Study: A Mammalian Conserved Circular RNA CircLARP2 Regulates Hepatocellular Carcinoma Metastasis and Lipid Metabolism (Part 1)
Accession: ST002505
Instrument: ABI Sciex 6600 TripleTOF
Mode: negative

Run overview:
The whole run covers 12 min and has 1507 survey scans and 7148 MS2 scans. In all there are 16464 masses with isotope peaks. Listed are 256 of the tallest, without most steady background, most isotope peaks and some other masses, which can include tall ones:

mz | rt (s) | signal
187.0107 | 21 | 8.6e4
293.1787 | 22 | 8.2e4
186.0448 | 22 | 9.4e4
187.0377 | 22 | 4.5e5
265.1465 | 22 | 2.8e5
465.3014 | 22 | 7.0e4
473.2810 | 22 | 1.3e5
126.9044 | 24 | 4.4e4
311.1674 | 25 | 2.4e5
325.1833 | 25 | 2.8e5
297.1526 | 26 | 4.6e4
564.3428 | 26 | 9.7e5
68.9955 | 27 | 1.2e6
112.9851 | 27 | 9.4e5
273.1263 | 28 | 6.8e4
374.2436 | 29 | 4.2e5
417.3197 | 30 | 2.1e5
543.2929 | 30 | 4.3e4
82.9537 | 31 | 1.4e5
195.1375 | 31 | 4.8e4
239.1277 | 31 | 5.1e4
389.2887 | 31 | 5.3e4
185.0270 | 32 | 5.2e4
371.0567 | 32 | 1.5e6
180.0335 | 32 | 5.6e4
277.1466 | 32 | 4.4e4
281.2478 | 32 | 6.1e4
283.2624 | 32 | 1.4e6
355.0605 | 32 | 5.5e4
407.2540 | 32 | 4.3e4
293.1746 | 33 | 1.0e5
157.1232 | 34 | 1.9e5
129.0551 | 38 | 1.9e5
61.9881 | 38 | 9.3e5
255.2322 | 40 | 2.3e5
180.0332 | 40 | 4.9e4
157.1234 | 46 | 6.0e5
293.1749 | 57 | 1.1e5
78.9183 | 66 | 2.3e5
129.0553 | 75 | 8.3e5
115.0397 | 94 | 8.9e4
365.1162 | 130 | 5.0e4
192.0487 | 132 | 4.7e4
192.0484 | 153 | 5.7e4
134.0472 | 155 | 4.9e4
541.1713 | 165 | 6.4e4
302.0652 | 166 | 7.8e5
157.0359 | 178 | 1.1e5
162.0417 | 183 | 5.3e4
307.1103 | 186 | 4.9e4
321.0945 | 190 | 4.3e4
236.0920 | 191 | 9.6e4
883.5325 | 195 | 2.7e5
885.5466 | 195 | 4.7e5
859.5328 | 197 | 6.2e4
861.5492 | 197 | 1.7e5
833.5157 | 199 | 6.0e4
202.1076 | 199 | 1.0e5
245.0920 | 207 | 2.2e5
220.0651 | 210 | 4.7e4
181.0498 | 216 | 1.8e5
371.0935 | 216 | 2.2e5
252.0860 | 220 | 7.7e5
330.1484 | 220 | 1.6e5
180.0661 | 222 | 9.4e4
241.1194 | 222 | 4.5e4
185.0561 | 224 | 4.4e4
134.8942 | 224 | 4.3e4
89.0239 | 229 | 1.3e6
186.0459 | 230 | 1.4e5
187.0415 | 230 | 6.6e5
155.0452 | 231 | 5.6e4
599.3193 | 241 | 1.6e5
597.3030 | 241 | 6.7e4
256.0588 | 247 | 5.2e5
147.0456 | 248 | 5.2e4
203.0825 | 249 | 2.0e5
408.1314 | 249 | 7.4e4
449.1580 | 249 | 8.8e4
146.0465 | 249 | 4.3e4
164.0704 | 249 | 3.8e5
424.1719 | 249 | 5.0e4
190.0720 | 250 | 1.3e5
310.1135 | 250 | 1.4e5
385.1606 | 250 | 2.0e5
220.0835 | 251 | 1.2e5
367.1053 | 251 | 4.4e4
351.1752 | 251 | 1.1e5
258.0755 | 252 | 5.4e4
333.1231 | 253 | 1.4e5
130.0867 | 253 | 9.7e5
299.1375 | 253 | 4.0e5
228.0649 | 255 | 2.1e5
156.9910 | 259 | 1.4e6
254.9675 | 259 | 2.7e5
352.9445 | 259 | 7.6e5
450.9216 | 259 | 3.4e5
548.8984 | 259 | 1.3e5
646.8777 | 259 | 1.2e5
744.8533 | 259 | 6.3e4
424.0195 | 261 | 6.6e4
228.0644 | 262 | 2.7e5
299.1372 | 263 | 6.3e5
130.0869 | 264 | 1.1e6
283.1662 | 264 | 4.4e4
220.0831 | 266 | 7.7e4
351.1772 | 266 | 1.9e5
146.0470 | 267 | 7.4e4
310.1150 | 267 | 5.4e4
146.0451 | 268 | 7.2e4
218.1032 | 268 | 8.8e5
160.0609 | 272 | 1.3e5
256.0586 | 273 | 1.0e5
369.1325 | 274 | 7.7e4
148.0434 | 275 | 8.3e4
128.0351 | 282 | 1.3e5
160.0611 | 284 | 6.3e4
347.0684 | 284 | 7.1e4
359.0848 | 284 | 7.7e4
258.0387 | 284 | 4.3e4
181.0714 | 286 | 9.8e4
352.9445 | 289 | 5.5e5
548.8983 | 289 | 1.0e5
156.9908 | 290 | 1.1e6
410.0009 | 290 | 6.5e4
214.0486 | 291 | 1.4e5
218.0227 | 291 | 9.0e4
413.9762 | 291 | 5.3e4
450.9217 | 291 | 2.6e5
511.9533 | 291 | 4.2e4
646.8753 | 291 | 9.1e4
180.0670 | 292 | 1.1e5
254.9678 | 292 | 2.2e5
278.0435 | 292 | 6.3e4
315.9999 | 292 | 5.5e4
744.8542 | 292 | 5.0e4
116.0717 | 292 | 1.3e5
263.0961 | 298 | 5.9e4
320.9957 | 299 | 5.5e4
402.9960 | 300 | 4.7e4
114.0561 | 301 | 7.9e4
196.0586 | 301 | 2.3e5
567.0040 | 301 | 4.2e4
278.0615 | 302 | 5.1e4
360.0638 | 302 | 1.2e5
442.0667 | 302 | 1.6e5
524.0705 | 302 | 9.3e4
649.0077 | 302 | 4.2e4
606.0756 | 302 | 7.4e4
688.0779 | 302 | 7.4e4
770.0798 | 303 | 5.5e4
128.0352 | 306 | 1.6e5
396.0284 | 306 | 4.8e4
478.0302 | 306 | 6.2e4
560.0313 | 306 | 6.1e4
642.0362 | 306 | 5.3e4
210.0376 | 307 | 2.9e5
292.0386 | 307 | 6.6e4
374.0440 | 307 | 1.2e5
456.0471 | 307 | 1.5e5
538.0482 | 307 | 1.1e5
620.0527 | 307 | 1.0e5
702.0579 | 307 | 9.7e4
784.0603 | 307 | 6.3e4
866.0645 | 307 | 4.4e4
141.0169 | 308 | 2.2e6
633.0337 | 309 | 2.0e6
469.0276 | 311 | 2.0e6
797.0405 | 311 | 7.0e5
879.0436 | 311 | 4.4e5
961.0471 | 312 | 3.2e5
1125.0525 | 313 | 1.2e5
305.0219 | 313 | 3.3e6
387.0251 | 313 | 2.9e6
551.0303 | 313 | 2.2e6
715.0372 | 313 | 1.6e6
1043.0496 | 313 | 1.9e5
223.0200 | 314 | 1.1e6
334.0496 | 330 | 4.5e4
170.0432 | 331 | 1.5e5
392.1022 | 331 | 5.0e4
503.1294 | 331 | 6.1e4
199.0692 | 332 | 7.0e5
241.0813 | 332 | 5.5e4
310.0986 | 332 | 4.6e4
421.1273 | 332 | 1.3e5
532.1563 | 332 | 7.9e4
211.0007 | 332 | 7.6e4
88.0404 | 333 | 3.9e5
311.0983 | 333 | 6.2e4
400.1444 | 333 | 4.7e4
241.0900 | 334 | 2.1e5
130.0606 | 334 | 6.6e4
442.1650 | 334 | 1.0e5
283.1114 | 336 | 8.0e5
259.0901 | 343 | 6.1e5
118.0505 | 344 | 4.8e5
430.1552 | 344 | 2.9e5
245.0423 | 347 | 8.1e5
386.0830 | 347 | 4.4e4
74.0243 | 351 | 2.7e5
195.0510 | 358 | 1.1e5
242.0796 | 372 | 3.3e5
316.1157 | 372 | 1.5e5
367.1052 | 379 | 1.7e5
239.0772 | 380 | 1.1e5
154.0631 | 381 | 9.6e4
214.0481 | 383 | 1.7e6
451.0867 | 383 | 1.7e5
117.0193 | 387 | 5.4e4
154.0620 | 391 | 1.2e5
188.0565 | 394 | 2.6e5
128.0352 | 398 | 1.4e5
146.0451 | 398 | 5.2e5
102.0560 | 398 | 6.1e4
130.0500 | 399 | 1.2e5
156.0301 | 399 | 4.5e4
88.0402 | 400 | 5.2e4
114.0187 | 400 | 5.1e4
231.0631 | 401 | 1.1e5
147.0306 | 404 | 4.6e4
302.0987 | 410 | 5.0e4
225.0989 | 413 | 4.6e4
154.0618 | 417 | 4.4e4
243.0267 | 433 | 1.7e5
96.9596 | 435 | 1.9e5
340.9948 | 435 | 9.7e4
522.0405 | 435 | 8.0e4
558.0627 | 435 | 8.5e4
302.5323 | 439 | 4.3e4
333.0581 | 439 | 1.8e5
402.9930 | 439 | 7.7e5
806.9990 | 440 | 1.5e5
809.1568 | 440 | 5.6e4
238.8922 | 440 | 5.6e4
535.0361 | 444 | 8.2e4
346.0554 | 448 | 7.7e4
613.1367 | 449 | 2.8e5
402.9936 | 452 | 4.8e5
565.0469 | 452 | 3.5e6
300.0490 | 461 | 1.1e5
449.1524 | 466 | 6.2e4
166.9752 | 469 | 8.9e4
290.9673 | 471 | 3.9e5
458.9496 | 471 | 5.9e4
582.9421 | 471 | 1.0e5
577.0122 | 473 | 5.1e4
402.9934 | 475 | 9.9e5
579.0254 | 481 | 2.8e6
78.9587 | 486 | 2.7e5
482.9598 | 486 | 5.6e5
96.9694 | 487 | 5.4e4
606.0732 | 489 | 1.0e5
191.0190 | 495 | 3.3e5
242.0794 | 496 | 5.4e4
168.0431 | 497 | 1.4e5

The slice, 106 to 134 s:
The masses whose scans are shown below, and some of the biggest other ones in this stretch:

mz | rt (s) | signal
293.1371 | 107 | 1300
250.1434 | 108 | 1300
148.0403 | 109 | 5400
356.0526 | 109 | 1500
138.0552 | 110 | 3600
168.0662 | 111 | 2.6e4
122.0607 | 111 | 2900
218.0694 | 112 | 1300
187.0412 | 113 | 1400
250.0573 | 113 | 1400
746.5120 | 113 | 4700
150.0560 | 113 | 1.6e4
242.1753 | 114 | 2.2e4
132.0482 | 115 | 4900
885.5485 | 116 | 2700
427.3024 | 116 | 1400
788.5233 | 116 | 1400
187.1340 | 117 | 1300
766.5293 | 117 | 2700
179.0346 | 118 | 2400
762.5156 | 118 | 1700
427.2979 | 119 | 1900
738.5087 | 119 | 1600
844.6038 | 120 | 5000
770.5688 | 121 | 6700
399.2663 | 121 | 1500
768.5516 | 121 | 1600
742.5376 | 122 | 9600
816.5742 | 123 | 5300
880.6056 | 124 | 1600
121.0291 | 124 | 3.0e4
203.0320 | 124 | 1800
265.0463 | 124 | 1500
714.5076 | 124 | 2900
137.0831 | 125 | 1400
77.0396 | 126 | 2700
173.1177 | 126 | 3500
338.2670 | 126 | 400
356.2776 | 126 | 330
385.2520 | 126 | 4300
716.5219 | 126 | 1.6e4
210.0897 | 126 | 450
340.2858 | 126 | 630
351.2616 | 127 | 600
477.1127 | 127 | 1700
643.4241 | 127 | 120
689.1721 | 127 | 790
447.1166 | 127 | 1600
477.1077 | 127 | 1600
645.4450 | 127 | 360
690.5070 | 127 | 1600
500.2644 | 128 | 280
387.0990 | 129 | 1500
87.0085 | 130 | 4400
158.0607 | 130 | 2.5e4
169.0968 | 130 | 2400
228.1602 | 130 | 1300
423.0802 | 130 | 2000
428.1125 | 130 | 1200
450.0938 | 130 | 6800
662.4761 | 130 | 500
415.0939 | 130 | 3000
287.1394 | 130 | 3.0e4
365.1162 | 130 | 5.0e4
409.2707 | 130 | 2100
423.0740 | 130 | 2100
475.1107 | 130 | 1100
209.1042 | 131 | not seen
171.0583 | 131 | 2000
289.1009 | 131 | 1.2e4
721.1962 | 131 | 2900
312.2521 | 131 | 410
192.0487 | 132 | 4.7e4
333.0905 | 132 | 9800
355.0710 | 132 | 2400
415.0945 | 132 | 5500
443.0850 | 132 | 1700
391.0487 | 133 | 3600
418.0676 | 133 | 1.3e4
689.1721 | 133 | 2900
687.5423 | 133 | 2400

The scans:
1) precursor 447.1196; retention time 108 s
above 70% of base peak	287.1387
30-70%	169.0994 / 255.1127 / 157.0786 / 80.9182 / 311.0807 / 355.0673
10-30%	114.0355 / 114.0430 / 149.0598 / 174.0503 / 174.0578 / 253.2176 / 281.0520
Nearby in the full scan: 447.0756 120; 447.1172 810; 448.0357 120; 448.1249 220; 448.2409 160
Formula candidates: C16H23N4O9S- 0.23.

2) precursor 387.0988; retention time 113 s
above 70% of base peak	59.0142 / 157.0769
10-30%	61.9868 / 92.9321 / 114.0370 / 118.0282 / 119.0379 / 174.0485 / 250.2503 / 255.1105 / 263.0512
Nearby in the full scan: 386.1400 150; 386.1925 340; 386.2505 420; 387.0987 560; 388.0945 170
Formula candidates: C14H19N4O7S- 0.16; C17H18F3N2O3S- 0.11. By mass alone: 59.0142 C2H3O2-.

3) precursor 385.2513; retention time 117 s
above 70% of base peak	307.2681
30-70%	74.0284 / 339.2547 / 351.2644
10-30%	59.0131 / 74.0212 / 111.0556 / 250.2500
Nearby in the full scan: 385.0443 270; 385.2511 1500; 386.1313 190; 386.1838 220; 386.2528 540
Ion C20H37N2O3S-, likely [M-H]- of C20H38N2O3S; structure open. Some main peaks are unassigned, so the spectrum may be mixed.

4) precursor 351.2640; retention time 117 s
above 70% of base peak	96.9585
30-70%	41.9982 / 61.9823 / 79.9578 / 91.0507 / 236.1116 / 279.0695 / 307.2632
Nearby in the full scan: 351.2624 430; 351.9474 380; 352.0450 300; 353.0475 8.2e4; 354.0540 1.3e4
The ion is C20H35N2O3-. May be an in-source fragment. The spectrum may be mixed.

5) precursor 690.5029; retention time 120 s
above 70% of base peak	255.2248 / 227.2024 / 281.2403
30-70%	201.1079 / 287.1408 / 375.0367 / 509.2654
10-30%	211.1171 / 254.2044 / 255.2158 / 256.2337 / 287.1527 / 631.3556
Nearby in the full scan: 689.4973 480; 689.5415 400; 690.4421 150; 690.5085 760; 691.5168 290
Ion C37H73NO8P-, likely [M-H]- of C37H74NO8P; structure open. This scan alone may not settle the call. Confidence 0.91.
Peak formulas, by exact mass: 227.2024 C14H27O2-
Candidates for C37H74NO8P [M-H]-, with the chance of each: CCCCCCCCCCCCCCCC(=O)OCC(COP(=O)(O)OCCN(C)C)OC(=O)CCCCCCCCCCCCC 0.15; CCCCCCCCCCCCCCCC(=O)OC(COC(=O)CCCCCCCCCCCCC)COP(=O)(O)OCCCCN 0.04; CCCCCCCCCCCCCCC(=O)OCC(COP(=O)(O)OCCCCN)OC(=O)CCCCCCCCCCCCCC 0.03; CCCCCCCCCCCCCC(=O)OCC(COP(=O)(OCC)OCCN(C)C)OC(=O)CCCCCCCCCCCCC 0.03; something else 0.75

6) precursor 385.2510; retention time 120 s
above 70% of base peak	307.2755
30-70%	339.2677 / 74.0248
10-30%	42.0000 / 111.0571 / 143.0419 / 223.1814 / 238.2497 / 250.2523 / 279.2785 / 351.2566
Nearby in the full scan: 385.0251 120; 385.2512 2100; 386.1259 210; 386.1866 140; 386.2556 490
Ion C20H37N2O3S-, likely [M-H]- of C20H38N2O3S; structure open. Confidence 0.80. Class: Carboxylic acids and derivatives. This scan alone may not settle the call.
Peak formulas, by exact mass: 42.0000 CNO-; 74.0248 C2H4NO2-; 111.0571 C5H7N2O-; 223.1814 C13H23N2O-; 250.2523 C17H32N-; 279.2785 C18H35N2-; 307.2755 C19H35N2O- (loss of CH2O2S); 339.2677 C19H35N2O3- (loss of CH2S)

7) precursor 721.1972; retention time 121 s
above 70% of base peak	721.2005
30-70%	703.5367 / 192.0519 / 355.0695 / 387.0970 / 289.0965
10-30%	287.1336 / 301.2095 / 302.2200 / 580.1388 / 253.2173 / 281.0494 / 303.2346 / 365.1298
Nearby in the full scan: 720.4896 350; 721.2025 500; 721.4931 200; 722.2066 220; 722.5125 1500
Ion formula probably C30H34BrN12O5-. This scan alone may not settle the call. Confidence 0.84.
Peak formulas, by exact mass: 192.0519 C7H6N5O2-; 721.2005 C30H34BrN12O5- precursor
Candidates for C30H35BrN12O5 [M-H]-, with the chance of each: Brostallicin, C=C(Br)C(=O)Nc1cc(C(=O)Nc2cc(C(=O)Nc3cc(C(=O)Nc4cc(C(=O)NCCNC(=N)N)n(C)c4)n(C)c3)n(C)c2)n(C)c1 0.18; something else 0.82

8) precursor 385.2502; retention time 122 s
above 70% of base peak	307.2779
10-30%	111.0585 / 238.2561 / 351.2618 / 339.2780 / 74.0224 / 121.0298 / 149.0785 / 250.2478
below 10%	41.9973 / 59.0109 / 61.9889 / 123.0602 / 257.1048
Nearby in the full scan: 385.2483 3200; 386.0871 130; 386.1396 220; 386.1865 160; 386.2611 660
Ion C20H37N2O3S-, likely [M-H]- of C20H38N2O3S; structure open. Confidence 0.80. Class: Carboxylic acids and derivatives. This scan alone may not settle the call.
Peak formulas, by exact mass: 41.9973 CNO-; 121.0298 C7H5O2-; 123.0602 C3H11N2OS-; 238.2561 C16H32N-; 307.2779 C19H35N2O- (loss of CH2O2S); 351.2618 C20H35N2O3- (loss of H2S)

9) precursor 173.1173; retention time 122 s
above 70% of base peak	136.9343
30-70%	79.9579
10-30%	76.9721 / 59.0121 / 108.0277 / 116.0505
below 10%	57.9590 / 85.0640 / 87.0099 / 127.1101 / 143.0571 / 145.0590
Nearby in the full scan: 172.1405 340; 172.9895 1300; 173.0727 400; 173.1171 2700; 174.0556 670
By mass alone: 59.0121 C2H3O2-.

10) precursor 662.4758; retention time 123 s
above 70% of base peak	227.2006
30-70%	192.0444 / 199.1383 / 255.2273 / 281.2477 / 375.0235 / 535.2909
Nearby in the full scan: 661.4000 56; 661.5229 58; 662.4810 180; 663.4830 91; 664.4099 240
Ion formula probably C35H69NO8P-. Confidence 0.85. Class: Glycerophospholipids. The spectrum may be mixed.
Peak formulas, by exact mass: 227.2006 C14H27O2-; 281.2477 C18H33O2-

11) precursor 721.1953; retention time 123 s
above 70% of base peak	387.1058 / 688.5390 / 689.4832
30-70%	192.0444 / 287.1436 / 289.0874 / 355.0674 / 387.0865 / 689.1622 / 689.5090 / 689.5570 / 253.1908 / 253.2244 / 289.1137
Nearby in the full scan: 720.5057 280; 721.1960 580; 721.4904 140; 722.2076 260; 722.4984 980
Ion formula probably C30H34BrN12O5-. This scan alone may not settle the call. Confidence 0.84. The spectrum may be mixed.
Candidates for C30H35BrN12O5 [M-H]-, with the chance of each: Brostallicin, C=C(Br)C(=O)Nc1cc(C(=O)Nc2cc(C(=O)Nc3cc(C(=O)Nc4cc(C(=O)NCCNC(=N)N)n(C)c4)n(C)c3)n(C)c2)n(C)c1 0.18; something else 0.82

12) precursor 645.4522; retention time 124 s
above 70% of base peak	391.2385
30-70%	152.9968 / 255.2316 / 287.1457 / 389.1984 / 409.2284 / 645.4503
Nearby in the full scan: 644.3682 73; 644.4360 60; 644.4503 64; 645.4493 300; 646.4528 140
The ion is C35H66O8P-. This scan alone may not settle the call.

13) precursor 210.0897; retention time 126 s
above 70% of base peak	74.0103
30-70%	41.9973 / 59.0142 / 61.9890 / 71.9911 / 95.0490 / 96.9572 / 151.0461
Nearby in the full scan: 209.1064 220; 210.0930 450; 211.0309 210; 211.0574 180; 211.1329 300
Ion formula probably C9H12N3O3-. Confidence 0.75.
Peak formulas, by exact mass: 41.9973 CNO-; 59.0142 C2H3O2-; 95.0490 C6H7O-

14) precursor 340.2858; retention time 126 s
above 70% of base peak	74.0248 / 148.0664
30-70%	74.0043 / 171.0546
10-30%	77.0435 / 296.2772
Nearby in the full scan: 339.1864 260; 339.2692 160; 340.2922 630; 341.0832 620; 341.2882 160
Likely N-octadecanoyl-glycine, CCCCCCCCCCCCCCCCCC(=O)NCC(=O)O or a close isomer (C20H39NO3, [M-H]-). Some main peaks are unassigned, so the spectrum may be mixed.

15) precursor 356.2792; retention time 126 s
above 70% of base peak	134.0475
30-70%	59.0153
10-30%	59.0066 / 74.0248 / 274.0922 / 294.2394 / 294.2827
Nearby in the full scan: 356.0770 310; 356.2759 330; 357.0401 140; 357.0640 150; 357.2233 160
Ion formula probably C20H38NO4-. This ion alone may not settle the call. Confidence 0.61. The spectrum may be mixed.
Peak formulas, by exact mass: 59.0153 C2H3O2-; 74.0248 C2H4NO2-; 134.0475 C4H8NO4-; 294.2827 C19H36NO- (loss of CH2O3)

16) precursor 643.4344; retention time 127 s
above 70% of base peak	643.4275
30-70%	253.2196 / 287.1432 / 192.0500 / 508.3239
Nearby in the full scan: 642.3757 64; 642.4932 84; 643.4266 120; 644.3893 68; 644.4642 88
Probably PA 32:2, C35H65O8P, as [M-H]-. Confidence 0.81.
Peak formulas, by exact mass: 253.2196 C16H29O2-; 643.4275 C35H64O8P- precursor

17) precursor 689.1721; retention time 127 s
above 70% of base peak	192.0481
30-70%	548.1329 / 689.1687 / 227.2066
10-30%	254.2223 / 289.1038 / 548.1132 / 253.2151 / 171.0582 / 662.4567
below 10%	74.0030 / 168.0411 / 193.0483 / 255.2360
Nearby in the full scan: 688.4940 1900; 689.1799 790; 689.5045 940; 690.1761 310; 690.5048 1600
Ion formula probably C32H34N4NaO8S2-. This ion alone may not settle the call. Confidence 0.88.

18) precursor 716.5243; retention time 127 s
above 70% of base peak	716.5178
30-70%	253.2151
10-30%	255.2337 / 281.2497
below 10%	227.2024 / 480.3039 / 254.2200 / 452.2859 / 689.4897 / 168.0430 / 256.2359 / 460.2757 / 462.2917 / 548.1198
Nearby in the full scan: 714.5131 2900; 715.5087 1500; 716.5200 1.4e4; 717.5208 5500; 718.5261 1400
Ion C39H75NO8P-, likely [M-H]- of C39H76NO8P; structure open. Confidence 0.96. Class: Glycerophospholipids.
Peak formulas, by exact mass: 227.2024 C14H27O2-; 253.2151 C16H29O2-; 255.2337 C16H31O2-; 281.2497 C18H33O2-; 480.3039 C23H47NO7P-; 716.5178 C39H75NO8P- precursor
Candidates for C39H76NO8P [M-H]-, with the chance of each: CCCCCCC=CCCCCCCCC(=O)OCC(COP(=O)(O)OCCN(C)C)OC(=O)CCCCCCCCCCCCCCC 0.10; CCCCCCC=CCCCCCCCCCC(=O)OC(COC(=O)CCCCCCCCCCCCC)COP(=O)(O)OCCN(C)C 0.05; something else 0.85

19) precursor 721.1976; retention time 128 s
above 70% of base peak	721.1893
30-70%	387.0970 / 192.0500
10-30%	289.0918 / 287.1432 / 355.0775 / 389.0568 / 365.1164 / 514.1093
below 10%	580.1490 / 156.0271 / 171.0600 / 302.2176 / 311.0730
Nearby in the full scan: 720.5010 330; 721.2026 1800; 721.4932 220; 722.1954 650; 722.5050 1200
Ion formula probably C30H34BrN12O5-. This scan alone may not settle the call. Confidence 0.84.
Candidates for C30H35BrN12O5 [M-H]-, with the chance of each: Brostallicin, C=C(Br)C(=O)Nc1cc(C(=O)Nc2cc(C(=O)Nc3cc(C(=O)Nc4cc(C(=O)NCCNC(=N)N)n(C)c4)n(C)c3)n(C)c2)n(C)c1 0.18; something else 0.82

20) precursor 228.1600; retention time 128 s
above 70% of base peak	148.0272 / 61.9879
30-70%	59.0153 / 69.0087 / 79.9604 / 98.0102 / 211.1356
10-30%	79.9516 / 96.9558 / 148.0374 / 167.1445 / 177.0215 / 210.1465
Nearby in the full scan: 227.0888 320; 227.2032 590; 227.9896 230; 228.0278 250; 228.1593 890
By mass alone: 59.0153 C2H3O2-.

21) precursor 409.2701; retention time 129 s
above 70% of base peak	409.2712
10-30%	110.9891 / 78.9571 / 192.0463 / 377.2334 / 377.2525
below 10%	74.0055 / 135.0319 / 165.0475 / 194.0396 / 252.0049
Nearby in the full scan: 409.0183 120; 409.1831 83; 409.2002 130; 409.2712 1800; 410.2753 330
Ion formula probably C20H42O6P-. This scan alone may not settle the call.

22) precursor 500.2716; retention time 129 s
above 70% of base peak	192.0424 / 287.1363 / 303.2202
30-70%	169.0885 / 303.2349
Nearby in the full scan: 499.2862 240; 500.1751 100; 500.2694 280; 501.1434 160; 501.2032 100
Tentatively the lipid LPE 18:1 (C23H46NO7P, [M+Na-2H]-). This ion alone may not settle the call. Confidence 0.51.
Peak formulas, by exact mass: 169.0885 C9H13O3-; 303.2349 C20H31O2-

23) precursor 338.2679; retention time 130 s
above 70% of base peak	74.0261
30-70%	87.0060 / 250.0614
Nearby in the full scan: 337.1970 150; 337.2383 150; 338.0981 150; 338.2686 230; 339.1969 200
Tentatively the lipid FA 18:1 amide of glycine (C20H37NO3, [M-H]-). This scan alone may not settle the call. Confidence 0.69. The spectrum may be mixed.
Peak formulas, by exact mass: 74.0261 C2H4NO2-

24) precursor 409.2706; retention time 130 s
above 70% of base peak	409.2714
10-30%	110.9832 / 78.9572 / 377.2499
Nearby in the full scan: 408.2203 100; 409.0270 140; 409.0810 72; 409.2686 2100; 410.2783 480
Ion formula probably C20H42O6P-. This scan alone may not settle the call.

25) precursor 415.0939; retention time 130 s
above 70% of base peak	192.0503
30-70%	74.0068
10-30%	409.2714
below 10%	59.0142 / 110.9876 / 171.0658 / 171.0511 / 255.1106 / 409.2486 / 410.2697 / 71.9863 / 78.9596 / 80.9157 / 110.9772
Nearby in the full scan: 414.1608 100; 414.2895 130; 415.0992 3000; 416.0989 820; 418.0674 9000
Formula candidates: C18H18F3N2O4S- 0.09. By mass alone: 59.0142 C2H3O2-.

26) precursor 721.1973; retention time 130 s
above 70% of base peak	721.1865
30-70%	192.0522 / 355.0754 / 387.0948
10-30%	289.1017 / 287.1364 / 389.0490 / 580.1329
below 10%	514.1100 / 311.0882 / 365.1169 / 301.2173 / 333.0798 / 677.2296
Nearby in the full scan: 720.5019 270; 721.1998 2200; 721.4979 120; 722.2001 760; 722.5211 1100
Ion formula probably C30H34BrN12O5-. This scan alone may not settle the call. Confidence 0.84.
Peak formulas, by exact mass: 192.0522 C7H6N5O2-
Candidates for C30H35BrN12O5 [M-H]-, with the chance of each: Brostallicin, C=C(Br)C(=O)Nc1cc(C(=O)Nc2cc(C(=O)Nc3cc(C(=O)Nc4cc(C(=O)NCCNC(=N)N)n(C)c4)n(C)c3)n(C)c2)n(C)c1 0.18; something else 0.82

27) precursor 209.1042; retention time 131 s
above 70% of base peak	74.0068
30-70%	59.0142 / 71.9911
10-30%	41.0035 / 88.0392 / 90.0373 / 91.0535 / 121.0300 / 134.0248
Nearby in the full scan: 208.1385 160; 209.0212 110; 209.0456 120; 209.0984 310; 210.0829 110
By mass alone: 88.0392 C3H6NO2-, 59.0142 C2H3O2-.

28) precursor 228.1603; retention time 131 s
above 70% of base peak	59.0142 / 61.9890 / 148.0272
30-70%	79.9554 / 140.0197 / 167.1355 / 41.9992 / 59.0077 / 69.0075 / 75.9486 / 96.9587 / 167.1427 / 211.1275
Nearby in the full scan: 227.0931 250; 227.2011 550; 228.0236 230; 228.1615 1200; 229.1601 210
Ion formula probably C12H22NO3-. Some main peaks are unassigned, so the spectrum may be mixed.

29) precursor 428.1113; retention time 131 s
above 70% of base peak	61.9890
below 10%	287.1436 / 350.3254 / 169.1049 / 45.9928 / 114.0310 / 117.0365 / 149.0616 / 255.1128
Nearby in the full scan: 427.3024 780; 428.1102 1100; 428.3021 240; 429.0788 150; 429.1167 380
Formula candidates: C21H22N3O3S2- 0.33.

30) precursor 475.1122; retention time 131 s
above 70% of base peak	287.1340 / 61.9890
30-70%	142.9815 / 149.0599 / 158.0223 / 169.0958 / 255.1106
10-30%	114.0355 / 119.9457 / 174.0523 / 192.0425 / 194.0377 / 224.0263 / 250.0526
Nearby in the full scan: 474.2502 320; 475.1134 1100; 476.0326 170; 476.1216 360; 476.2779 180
Formula candidates: C17H23N4O10S- 0.09.

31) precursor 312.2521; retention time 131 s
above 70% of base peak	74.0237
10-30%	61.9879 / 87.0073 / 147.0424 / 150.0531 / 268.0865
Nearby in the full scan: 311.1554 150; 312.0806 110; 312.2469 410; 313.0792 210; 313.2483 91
Ion formula probably C18H34NO3-. Confidence 0.69.
Peak formulas, by exact mass: 74.0237 C2H4NO2-; 87.0073 C3H3O3-

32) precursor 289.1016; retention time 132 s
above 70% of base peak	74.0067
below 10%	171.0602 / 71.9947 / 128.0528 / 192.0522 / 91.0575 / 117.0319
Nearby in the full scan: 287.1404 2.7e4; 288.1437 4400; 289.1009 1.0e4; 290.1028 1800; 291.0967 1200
Ion C15H17N2O2S-, likely [M-H]- of C15H18N2O2S; structure open. Confidence 0.98.
Peak formulas, by exact mass: 74.0067 C2H4NS-; 171.0602 C7H11N2OS-
Candidates for C15H18N2O2S [M-H]-, with the chance of each: CC1(C)CN2C(=O)C(NC(=O)Cc3ccccc3)C2S1 (in silico) 0.20; something else 0.80

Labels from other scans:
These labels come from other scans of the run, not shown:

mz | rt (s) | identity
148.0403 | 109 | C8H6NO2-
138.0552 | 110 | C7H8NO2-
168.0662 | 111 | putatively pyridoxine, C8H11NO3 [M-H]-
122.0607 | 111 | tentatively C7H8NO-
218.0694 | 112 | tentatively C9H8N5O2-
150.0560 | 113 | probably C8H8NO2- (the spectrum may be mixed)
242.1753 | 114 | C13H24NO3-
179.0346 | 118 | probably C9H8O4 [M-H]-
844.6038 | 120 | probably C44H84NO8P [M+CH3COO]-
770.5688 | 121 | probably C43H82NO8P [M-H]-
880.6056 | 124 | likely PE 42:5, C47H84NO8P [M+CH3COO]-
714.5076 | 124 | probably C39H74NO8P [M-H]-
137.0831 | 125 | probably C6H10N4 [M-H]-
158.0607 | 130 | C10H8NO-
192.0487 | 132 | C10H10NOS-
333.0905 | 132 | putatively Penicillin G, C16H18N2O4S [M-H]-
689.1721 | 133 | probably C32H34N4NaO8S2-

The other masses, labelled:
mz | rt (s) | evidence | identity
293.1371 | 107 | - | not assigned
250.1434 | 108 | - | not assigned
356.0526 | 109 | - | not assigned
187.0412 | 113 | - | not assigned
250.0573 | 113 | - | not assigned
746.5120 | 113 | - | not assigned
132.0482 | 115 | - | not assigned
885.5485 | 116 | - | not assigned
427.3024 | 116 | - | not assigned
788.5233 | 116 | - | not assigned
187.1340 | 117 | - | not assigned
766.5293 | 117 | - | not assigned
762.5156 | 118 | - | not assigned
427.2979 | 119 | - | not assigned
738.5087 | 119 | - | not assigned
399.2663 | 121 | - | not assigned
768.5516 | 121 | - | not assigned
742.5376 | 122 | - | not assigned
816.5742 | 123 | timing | probably [M+HCOO]- of the molecule that gives 770.5688 (C43H82NO8P)
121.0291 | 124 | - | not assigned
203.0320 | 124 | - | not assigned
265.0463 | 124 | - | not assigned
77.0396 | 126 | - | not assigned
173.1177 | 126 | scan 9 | not assigned
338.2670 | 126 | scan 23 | tentatively FA 18:1 amide of glycine, C20H37NO3 [M-H]- (the spectrum may be mixed)
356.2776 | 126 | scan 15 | tentatively C20H38NO4- (the spectrum may be mixed)
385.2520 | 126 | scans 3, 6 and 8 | probably C20H38N2O3S [M-H]- (the spectrum may be mixed)
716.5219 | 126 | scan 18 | probably C39H76NO8P [M-H]-
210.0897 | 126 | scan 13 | tentatively C9H12N3O3-
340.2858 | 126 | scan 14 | likely N-octadecanoyl-glycine or an isomer, C20H39NO3 [M-H]- (the spectrum may be mixed)
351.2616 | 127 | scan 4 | probably C20H35N2O3- (the spectrum may be mixed)
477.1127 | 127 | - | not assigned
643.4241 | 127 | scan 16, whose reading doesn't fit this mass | not assigned
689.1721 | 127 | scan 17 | tentatively C32H34N4NaO8S2-
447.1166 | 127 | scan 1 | not assigned
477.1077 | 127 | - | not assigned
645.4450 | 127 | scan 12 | probably C35H66O8P-
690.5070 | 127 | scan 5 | probably C37H74NO8P [M-H]-
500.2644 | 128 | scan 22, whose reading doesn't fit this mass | not assigned
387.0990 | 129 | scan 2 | not assigned
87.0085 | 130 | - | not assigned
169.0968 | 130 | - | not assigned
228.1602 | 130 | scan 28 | tentatively C12H22NO3- (the spectrum may be mixed)
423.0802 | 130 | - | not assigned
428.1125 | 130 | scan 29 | not assigned
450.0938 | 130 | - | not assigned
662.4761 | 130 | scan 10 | tentatively C35H69NO8P- (the spectrum may be mixed)
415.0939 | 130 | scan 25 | not assigned
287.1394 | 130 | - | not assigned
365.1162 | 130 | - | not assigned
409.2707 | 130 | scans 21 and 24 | tentatively C20H42O6P-
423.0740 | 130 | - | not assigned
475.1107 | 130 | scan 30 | not assigned
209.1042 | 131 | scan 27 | not assigned
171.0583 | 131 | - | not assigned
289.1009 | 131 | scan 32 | probably C15H18N2O2S [M-H]-
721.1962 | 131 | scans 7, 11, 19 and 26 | tentatively C30H34BrN12O5-
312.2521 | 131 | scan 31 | tentatively C18H34NO3-
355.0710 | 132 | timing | probably [M+Na-2H]- of the molecule that gives 333.0905 (putatively Penicillin G)
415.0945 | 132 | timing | probably [M-H+CH3COONa]- of the molecule that gives 333.0905 (putatively Penicillin G)
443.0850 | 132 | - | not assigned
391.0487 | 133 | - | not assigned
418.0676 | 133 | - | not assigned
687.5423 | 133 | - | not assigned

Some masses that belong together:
- At 121 s, 2 masses probably come from one molecule, C43H82NO8P: 770.5688 [M-H]- and 816.5742 [M+HCOO]-.
- At 132 s, 3 masses probably come from one molecule, putatively Penicillin G (C16H18N2O4S): 333.0905 [M-H]-, 355.0710 [M+Na-2H]- and 415.0945 [M-H+CH3COONa]-.